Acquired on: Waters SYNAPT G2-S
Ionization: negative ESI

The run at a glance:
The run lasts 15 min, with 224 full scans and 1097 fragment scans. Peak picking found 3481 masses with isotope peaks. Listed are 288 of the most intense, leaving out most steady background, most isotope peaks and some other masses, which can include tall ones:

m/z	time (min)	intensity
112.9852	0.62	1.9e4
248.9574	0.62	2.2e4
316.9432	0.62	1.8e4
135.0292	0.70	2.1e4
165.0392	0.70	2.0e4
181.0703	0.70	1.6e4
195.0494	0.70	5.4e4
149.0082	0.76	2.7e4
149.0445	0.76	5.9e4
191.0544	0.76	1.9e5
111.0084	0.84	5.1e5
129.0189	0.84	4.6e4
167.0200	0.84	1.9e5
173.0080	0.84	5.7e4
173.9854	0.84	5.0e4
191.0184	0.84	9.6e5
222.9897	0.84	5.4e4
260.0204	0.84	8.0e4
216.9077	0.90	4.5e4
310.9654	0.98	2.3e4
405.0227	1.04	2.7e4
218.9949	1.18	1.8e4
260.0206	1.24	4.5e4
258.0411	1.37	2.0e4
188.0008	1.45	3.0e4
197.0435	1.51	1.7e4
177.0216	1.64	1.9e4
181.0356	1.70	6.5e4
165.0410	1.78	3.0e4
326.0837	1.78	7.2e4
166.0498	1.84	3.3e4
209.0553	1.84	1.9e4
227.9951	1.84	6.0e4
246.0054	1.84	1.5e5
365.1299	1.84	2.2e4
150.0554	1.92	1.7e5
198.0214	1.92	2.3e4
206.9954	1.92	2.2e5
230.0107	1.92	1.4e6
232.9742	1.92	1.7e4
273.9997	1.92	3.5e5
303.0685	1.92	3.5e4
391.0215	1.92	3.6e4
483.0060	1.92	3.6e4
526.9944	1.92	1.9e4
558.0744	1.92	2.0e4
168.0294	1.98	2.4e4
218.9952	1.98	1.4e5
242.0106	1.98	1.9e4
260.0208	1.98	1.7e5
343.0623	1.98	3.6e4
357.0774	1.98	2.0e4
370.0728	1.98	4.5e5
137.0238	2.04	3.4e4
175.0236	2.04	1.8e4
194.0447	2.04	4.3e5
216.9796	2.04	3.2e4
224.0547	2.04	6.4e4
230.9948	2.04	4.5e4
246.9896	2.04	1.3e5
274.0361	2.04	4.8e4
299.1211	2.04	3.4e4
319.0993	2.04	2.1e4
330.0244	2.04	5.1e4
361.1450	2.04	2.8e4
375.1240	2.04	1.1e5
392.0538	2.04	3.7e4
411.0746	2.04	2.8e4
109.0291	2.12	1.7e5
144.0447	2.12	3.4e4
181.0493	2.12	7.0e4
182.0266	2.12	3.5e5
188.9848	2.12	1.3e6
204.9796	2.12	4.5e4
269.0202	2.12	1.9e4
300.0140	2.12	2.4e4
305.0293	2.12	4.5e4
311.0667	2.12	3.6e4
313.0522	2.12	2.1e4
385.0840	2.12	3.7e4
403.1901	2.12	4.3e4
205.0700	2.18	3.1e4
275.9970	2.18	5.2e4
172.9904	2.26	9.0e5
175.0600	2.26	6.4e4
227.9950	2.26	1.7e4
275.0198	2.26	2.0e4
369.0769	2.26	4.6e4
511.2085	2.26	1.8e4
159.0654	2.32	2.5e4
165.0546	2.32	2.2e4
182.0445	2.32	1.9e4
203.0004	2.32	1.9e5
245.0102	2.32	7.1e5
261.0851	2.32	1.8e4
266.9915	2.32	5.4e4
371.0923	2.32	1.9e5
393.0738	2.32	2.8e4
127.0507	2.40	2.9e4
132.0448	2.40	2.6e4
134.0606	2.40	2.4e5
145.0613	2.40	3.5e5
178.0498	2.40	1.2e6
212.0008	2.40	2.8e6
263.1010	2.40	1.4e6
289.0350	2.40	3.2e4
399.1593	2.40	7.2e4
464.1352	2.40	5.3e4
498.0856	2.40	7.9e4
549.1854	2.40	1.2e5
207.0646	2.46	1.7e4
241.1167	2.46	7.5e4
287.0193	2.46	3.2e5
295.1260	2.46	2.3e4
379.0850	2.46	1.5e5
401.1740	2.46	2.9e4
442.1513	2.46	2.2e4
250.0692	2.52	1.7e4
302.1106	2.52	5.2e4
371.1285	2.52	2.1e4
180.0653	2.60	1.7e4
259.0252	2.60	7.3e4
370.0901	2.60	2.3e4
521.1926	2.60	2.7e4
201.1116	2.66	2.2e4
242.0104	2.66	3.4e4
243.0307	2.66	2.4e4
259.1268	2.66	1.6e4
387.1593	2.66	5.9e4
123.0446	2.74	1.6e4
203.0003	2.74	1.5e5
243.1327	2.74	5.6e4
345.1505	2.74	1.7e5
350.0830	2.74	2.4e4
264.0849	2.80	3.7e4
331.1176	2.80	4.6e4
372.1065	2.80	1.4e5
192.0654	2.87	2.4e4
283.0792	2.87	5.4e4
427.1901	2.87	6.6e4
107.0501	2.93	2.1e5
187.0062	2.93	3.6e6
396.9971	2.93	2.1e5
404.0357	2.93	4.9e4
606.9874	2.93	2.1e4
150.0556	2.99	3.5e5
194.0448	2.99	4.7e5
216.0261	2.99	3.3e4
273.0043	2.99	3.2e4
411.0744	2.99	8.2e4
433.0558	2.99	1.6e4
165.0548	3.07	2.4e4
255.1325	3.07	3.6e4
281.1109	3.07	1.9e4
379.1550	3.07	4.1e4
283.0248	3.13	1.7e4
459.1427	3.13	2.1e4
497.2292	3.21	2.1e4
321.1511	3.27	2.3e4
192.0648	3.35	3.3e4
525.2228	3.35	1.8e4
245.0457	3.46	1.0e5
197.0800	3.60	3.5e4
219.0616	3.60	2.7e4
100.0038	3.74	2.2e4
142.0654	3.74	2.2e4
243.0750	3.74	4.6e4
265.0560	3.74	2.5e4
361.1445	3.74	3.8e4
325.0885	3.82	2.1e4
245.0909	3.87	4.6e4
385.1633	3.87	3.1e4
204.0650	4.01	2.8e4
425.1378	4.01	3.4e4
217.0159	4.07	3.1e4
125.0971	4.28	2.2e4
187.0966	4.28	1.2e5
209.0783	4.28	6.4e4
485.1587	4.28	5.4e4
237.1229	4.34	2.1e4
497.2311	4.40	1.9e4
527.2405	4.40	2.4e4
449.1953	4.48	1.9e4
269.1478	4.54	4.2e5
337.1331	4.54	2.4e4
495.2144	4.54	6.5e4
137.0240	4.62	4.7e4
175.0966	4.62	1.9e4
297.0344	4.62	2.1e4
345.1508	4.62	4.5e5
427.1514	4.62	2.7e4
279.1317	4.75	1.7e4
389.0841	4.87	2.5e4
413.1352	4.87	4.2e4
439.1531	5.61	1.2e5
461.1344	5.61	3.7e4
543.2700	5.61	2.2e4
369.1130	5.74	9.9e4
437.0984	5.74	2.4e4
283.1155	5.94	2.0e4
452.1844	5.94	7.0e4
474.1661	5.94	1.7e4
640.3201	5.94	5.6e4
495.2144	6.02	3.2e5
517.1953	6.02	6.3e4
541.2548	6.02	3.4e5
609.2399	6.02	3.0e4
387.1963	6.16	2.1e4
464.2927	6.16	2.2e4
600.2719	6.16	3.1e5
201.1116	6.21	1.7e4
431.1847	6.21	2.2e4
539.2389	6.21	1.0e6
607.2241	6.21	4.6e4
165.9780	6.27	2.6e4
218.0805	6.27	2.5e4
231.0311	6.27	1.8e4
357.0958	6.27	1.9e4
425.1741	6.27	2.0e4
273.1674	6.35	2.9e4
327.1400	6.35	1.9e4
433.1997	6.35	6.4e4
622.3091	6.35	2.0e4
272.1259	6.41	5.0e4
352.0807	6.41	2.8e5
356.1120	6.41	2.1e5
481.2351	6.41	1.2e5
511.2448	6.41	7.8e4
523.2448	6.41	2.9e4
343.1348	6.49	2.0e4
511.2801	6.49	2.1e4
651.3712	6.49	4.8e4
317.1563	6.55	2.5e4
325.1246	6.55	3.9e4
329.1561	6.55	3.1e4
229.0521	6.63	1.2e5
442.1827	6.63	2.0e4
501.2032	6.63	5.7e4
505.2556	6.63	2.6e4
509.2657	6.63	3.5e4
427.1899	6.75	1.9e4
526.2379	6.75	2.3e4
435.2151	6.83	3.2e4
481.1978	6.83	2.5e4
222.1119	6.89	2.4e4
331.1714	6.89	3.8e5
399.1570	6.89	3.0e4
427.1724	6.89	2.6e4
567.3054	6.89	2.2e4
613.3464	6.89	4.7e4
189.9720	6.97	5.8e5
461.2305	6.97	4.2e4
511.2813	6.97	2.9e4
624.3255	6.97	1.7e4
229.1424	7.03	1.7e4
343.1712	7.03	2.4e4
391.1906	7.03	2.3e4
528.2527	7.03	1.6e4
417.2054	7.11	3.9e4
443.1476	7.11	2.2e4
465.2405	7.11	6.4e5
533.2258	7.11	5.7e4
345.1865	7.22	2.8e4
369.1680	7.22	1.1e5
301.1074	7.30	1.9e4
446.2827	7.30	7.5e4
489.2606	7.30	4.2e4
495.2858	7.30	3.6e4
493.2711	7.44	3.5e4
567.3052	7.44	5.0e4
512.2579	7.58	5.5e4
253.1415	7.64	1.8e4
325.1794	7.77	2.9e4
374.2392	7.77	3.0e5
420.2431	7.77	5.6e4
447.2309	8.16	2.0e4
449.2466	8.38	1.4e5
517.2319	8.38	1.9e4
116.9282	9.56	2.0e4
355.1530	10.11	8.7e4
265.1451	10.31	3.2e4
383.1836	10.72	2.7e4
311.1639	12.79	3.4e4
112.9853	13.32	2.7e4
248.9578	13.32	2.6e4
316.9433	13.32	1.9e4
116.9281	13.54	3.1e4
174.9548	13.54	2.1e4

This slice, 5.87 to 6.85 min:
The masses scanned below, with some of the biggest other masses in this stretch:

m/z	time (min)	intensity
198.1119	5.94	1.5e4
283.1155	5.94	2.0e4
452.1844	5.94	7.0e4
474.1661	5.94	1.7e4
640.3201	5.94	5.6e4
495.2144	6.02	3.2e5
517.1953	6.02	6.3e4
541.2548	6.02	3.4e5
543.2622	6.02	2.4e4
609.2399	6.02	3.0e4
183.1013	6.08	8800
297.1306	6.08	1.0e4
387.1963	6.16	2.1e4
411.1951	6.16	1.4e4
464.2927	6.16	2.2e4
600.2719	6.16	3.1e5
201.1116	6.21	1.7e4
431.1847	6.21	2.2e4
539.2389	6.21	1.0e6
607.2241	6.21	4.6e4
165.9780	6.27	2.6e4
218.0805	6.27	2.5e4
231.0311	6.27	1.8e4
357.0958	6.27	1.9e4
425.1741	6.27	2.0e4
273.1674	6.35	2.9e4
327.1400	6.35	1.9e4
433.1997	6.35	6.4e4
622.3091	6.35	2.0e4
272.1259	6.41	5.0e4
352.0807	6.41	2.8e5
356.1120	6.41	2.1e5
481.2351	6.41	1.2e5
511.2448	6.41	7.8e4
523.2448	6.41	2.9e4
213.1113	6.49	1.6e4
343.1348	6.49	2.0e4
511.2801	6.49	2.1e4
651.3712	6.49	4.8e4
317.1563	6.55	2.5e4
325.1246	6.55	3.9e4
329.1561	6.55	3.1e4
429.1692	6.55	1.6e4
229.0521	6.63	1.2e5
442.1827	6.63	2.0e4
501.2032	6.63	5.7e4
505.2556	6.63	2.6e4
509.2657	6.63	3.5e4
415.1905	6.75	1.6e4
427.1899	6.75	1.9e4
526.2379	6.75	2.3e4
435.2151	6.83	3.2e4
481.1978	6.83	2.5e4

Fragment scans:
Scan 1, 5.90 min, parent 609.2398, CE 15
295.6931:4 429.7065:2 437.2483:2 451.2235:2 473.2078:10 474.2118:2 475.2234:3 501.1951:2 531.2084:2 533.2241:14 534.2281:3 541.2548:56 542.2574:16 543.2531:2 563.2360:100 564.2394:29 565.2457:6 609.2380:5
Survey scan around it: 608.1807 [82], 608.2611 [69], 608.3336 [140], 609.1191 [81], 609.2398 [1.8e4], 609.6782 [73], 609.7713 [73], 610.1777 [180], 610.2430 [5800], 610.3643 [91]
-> Level 4: C33H35F2N2O7-.
Assigned peaks:
m/z 533.2241 C31H31F2N2O4- loss of C2H4O3
m/z 563.2360 C32H33F2N2O5- loss of CH2O2
m/z 609.2380 C33H35F2N2O7- precursor

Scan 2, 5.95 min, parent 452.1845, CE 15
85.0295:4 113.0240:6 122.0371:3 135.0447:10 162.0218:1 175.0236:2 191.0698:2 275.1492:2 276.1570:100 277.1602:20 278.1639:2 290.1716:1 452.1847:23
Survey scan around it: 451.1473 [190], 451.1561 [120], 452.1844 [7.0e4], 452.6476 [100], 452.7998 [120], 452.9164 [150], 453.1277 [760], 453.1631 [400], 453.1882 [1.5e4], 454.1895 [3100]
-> Candidate ion formulas, none certain: C21H30N3O6S-, score 0.19. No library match.

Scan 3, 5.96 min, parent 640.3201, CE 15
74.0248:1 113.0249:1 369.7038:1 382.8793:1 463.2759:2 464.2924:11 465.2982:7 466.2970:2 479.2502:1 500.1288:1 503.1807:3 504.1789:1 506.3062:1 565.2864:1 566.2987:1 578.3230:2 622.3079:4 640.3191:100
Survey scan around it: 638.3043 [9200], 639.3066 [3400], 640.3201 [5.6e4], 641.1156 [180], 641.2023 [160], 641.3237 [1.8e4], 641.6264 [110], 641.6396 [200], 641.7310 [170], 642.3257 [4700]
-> Precursor loses H2O to 622.3079, C6H8O6 to 464.2924. No confident formula. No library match.

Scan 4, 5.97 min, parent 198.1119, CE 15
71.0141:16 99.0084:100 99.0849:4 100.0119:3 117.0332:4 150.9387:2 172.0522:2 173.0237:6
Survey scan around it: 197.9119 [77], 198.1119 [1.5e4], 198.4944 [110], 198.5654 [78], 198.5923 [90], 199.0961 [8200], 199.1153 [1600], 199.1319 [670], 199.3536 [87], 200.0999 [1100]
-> C10H16NO3-; most likely C10H17NO3 as [M-H]-. No structure assigned. A better scan would help confirm this. (p = 0.84).
Assigned peaks:
m/z 71.0141 C3H3O2-
m/z 99.0084 C4H3O3- loss of C6H13N

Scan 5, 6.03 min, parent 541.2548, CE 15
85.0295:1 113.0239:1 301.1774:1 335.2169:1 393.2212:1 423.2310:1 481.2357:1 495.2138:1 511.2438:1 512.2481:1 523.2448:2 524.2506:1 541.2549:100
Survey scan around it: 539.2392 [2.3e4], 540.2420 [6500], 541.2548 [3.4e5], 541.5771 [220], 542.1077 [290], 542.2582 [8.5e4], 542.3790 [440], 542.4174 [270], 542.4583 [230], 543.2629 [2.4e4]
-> Precursor loses H2O to 523.2448, CH2O to 511.2438, C2H6O to 495.2138, C2H4O2 to 481.2357. Candidate ion formulas, none certain: C29H37N2O8-, score 0.71. If right, neutral C29H38N2O8, [M-H]-. Assuming C29H37N2O8-: fragments: 523.2448 C29H35N2O7-, 511.2438 C28H35N2O7-, 495.2138 C27H31N2O7-, 481.2357 C27H33N2O6-, 423.2310 C25H31N2O4-, 301.1774 C14H25N2O5-, 113.0239 C5H5O3-, 85.0295 C4H5O2-. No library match.

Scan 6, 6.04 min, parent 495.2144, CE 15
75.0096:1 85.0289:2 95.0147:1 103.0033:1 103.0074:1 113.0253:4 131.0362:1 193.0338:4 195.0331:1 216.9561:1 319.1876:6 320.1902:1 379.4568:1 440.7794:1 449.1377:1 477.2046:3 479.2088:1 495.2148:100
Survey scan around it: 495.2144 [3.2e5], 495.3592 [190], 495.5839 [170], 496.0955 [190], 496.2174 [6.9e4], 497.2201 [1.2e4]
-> Precursor loses H2O to 477.2046. Candidate ion formulas, none certain: C24H35N2O7S-, score 0.17. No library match.

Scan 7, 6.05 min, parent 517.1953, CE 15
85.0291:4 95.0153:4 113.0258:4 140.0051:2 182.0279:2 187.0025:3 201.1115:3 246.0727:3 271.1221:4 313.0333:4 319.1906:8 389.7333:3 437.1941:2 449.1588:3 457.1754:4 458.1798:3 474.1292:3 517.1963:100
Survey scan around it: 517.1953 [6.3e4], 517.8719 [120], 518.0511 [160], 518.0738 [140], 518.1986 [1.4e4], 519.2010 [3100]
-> Precursor loses C2H4O2 to 457.1754. Candidate ion formulas, none certain: C27H28F3N2O5-, score 0.08. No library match.

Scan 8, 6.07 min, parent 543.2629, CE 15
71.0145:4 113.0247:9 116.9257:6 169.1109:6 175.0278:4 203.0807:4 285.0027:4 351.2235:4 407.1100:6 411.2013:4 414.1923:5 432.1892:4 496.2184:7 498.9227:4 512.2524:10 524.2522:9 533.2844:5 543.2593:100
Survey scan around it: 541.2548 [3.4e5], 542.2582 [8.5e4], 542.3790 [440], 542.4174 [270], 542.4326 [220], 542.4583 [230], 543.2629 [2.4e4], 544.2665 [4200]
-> Ion formula probably C27H41O11-. What was isolated is the M+2 isotope of that ion.

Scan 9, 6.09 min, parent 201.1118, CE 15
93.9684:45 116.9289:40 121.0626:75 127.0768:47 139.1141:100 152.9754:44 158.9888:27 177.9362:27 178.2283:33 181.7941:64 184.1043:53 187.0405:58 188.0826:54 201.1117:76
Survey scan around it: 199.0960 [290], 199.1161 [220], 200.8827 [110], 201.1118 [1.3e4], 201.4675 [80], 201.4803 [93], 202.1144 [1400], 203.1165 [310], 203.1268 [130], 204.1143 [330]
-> The ion is C10H17O4-. A better scan would help confirm this. Much of the strong signal is not assigned to this ion.

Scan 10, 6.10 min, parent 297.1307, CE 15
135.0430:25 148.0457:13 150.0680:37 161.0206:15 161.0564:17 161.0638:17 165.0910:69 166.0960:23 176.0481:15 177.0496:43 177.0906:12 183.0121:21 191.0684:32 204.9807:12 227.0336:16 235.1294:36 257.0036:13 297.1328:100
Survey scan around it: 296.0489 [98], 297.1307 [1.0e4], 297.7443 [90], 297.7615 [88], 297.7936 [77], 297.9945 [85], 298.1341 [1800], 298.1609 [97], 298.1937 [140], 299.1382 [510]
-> No confident formula. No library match.

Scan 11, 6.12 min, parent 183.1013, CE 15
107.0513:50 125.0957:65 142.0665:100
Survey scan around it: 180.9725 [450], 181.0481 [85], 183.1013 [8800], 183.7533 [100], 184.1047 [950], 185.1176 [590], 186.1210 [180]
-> Ion formula probably C10H15O3-. A better scan would help confirm this.

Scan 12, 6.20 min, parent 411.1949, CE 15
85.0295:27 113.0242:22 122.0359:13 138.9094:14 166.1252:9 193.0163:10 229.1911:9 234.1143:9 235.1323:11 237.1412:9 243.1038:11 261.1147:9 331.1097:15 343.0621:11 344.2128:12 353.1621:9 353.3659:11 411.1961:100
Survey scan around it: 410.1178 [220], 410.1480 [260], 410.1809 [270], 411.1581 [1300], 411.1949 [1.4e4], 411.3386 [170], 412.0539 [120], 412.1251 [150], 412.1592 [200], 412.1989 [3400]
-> No confident formula. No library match.

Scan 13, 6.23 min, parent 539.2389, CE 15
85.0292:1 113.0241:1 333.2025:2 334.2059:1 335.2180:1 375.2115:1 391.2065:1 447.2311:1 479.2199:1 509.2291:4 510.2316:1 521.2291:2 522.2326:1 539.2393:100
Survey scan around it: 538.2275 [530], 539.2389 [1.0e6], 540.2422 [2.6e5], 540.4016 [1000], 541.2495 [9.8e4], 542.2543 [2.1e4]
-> Precursor loses H2O to 521.2291, CH2O to 509.2291, C2H4O2 to 479.2199. No confident formula. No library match.

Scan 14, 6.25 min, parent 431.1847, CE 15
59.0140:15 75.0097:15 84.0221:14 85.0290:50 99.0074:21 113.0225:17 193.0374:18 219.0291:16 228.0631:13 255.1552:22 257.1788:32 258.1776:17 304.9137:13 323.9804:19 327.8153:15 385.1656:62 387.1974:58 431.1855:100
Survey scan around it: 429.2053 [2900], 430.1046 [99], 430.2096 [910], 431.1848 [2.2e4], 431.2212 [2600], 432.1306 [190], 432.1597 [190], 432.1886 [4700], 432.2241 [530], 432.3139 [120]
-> Precursor loses CO2 to 387.1974, C6H8O6 to 255.1552. No confident formula. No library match.

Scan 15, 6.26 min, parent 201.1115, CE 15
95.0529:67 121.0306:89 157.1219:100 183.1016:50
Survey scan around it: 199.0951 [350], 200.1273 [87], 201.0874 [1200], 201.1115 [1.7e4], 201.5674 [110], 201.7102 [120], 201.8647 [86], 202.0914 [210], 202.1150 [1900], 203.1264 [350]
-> The ion is C10H17O4-. A better scan would help confirm this.

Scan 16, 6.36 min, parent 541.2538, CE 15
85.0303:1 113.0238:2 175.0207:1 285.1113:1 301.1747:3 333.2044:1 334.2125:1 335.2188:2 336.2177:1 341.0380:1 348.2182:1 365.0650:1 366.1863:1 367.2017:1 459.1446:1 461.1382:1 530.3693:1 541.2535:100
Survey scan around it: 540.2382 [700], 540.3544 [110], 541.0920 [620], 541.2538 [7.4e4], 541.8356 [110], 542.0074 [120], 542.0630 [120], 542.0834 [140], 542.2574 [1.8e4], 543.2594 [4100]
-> No confident formula. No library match.

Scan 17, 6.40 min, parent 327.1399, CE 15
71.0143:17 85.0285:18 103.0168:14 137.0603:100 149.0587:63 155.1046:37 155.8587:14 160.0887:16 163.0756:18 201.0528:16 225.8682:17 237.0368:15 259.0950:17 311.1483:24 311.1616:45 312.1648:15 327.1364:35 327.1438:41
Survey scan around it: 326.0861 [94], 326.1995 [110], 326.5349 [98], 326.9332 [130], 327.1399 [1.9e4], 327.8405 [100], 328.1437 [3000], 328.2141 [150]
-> No confident formula. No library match.

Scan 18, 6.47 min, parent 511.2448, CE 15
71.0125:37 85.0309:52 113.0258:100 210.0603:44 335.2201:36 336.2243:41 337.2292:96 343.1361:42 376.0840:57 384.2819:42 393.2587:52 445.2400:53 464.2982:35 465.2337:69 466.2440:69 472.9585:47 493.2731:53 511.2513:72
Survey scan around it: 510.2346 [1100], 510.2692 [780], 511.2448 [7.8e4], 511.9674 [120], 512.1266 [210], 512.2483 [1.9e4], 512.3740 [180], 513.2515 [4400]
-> No confident formula. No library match.

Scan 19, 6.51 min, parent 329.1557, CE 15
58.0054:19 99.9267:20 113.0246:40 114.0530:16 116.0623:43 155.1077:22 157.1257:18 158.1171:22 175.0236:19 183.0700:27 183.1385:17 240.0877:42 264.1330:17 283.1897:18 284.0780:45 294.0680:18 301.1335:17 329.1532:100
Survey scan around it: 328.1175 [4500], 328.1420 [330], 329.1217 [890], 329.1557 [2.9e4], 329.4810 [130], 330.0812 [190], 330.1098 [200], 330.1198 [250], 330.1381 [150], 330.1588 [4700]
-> No confident formula. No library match.

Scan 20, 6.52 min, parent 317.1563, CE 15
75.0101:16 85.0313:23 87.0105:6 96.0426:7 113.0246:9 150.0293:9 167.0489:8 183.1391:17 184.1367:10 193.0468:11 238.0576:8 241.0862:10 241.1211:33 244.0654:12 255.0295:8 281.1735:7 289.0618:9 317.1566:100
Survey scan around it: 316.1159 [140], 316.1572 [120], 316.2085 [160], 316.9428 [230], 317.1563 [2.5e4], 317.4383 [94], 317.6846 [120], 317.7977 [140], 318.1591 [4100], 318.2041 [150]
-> No confident formula. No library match.

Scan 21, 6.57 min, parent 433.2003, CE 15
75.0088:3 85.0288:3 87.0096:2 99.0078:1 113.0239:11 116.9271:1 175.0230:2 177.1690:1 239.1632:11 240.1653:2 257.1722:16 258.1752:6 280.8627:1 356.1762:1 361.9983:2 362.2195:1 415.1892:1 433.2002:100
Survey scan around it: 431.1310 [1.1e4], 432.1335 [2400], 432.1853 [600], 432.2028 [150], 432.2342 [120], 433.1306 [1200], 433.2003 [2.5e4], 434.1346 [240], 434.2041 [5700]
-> No confident formula. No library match.

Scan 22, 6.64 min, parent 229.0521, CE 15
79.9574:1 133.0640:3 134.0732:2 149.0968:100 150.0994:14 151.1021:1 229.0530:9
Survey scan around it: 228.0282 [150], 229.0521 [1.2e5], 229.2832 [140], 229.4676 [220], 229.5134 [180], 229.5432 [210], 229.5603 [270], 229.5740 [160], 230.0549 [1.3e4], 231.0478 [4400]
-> C10H13O4S-; most likely C10H14O4S as [M-H]-. No structure assigned. (p = 1.00). Likely class: Organic sulfuric acids and derivatives.
Possible structures for C10H14O4S [M-H]- (probability):
(2-methyl-5-propan-2-ylphenyl) hydrogen sulfate, Cc1ccc(C(C)C)cc1OS(=O)(=O)O: 0.09
CC(C)(C)c1cccc(OS(=O)(=O)O)c1 (in silico): 0.05
thymol sulfate, Cc1ccc(C(C)C)c(OS(=O)(=O)O)c1: 0.04
(4-tert-butylphenyl) hydrogen sulfate, CC(C)(C)c1ccc(OS(=O)(=O)O)cc1 (in silico): 0.03
something else: 0.79
Assigned peaks:
m/z 149.0968 C10H13O- loss of SO3
m/z 229.0530 C10H13O4S- precursor

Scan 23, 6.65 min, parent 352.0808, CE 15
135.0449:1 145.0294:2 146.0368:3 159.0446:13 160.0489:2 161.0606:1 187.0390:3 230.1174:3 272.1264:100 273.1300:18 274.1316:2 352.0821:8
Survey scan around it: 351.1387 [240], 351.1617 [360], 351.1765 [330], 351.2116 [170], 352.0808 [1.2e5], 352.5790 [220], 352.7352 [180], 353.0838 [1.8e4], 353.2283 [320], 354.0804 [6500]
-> Precursor loses SO3 to 272.1264. Candidate ion formulas, none certain: C11H18N3O8S-, score 0.23. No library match.

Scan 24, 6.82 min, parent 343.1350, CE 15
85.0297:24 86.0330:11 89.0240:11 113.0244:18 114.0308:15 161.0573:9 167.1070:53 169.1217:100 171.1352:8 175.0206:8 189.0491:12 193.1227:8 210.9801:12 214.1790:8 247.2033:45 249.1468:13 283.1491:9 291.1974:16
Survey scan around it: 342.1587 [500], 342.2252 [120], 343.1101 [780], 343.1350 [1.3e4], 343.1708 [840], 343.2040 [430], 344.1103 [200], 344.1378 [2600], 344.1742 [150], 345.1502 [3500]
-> No confident formula. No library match.

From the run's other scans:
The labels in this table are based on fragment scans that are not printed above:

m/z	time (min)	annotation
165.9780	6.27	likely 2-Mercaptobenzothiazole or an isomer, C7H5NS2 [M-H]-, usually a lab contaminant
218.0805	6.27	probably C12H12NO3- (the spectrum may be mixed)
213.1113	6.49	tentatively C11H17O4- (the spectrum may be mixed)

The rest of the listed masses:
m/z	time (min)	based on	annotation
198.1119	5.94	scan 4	probably C10H17NO3 [M-H]-
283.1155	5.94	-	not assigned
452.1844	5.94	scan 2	not assigned
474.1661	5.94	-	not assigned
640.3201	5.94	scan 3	not assigned
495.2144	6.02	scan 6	not assigned
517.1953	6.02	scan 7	not assigned
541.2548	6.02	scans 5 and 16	not assigned
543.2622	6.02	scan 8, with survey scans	probably an isotope peak of 541.2548
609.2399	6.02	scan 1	C33H35F2N2O7-
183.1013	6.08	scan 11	tentatively C10H15O3-
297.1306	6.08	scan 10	not assigned
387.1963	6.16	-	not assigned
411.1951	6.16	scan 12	not assigned
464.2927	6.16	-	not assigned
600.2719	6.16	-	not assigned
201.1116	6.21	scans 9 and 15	probably C10H17O4- (the spectrum may be mixed)
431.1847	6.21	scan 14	not assigned
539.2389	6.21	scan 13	not assigned
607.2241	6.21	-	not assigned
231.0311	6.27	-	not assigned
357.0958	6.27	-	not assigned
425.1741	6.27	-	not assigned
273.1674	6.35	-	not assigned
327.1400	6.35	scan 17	not assigned
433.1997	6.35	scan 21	not assigned
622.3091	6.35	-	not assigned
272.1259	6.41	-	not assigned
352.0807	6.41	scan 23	not assigned
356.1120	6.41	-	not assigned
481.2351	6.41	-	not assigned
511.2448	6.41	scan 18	not assigned
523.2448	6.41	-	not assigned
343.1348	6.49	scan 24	not assigned
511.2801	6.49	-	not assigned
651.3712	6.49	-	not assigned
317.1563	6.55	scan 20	not assigned
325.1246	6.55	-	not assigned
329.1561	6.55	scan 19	not assigned
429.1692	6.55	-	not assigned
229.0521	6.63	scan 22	probably C10H14O4S [M-H]-
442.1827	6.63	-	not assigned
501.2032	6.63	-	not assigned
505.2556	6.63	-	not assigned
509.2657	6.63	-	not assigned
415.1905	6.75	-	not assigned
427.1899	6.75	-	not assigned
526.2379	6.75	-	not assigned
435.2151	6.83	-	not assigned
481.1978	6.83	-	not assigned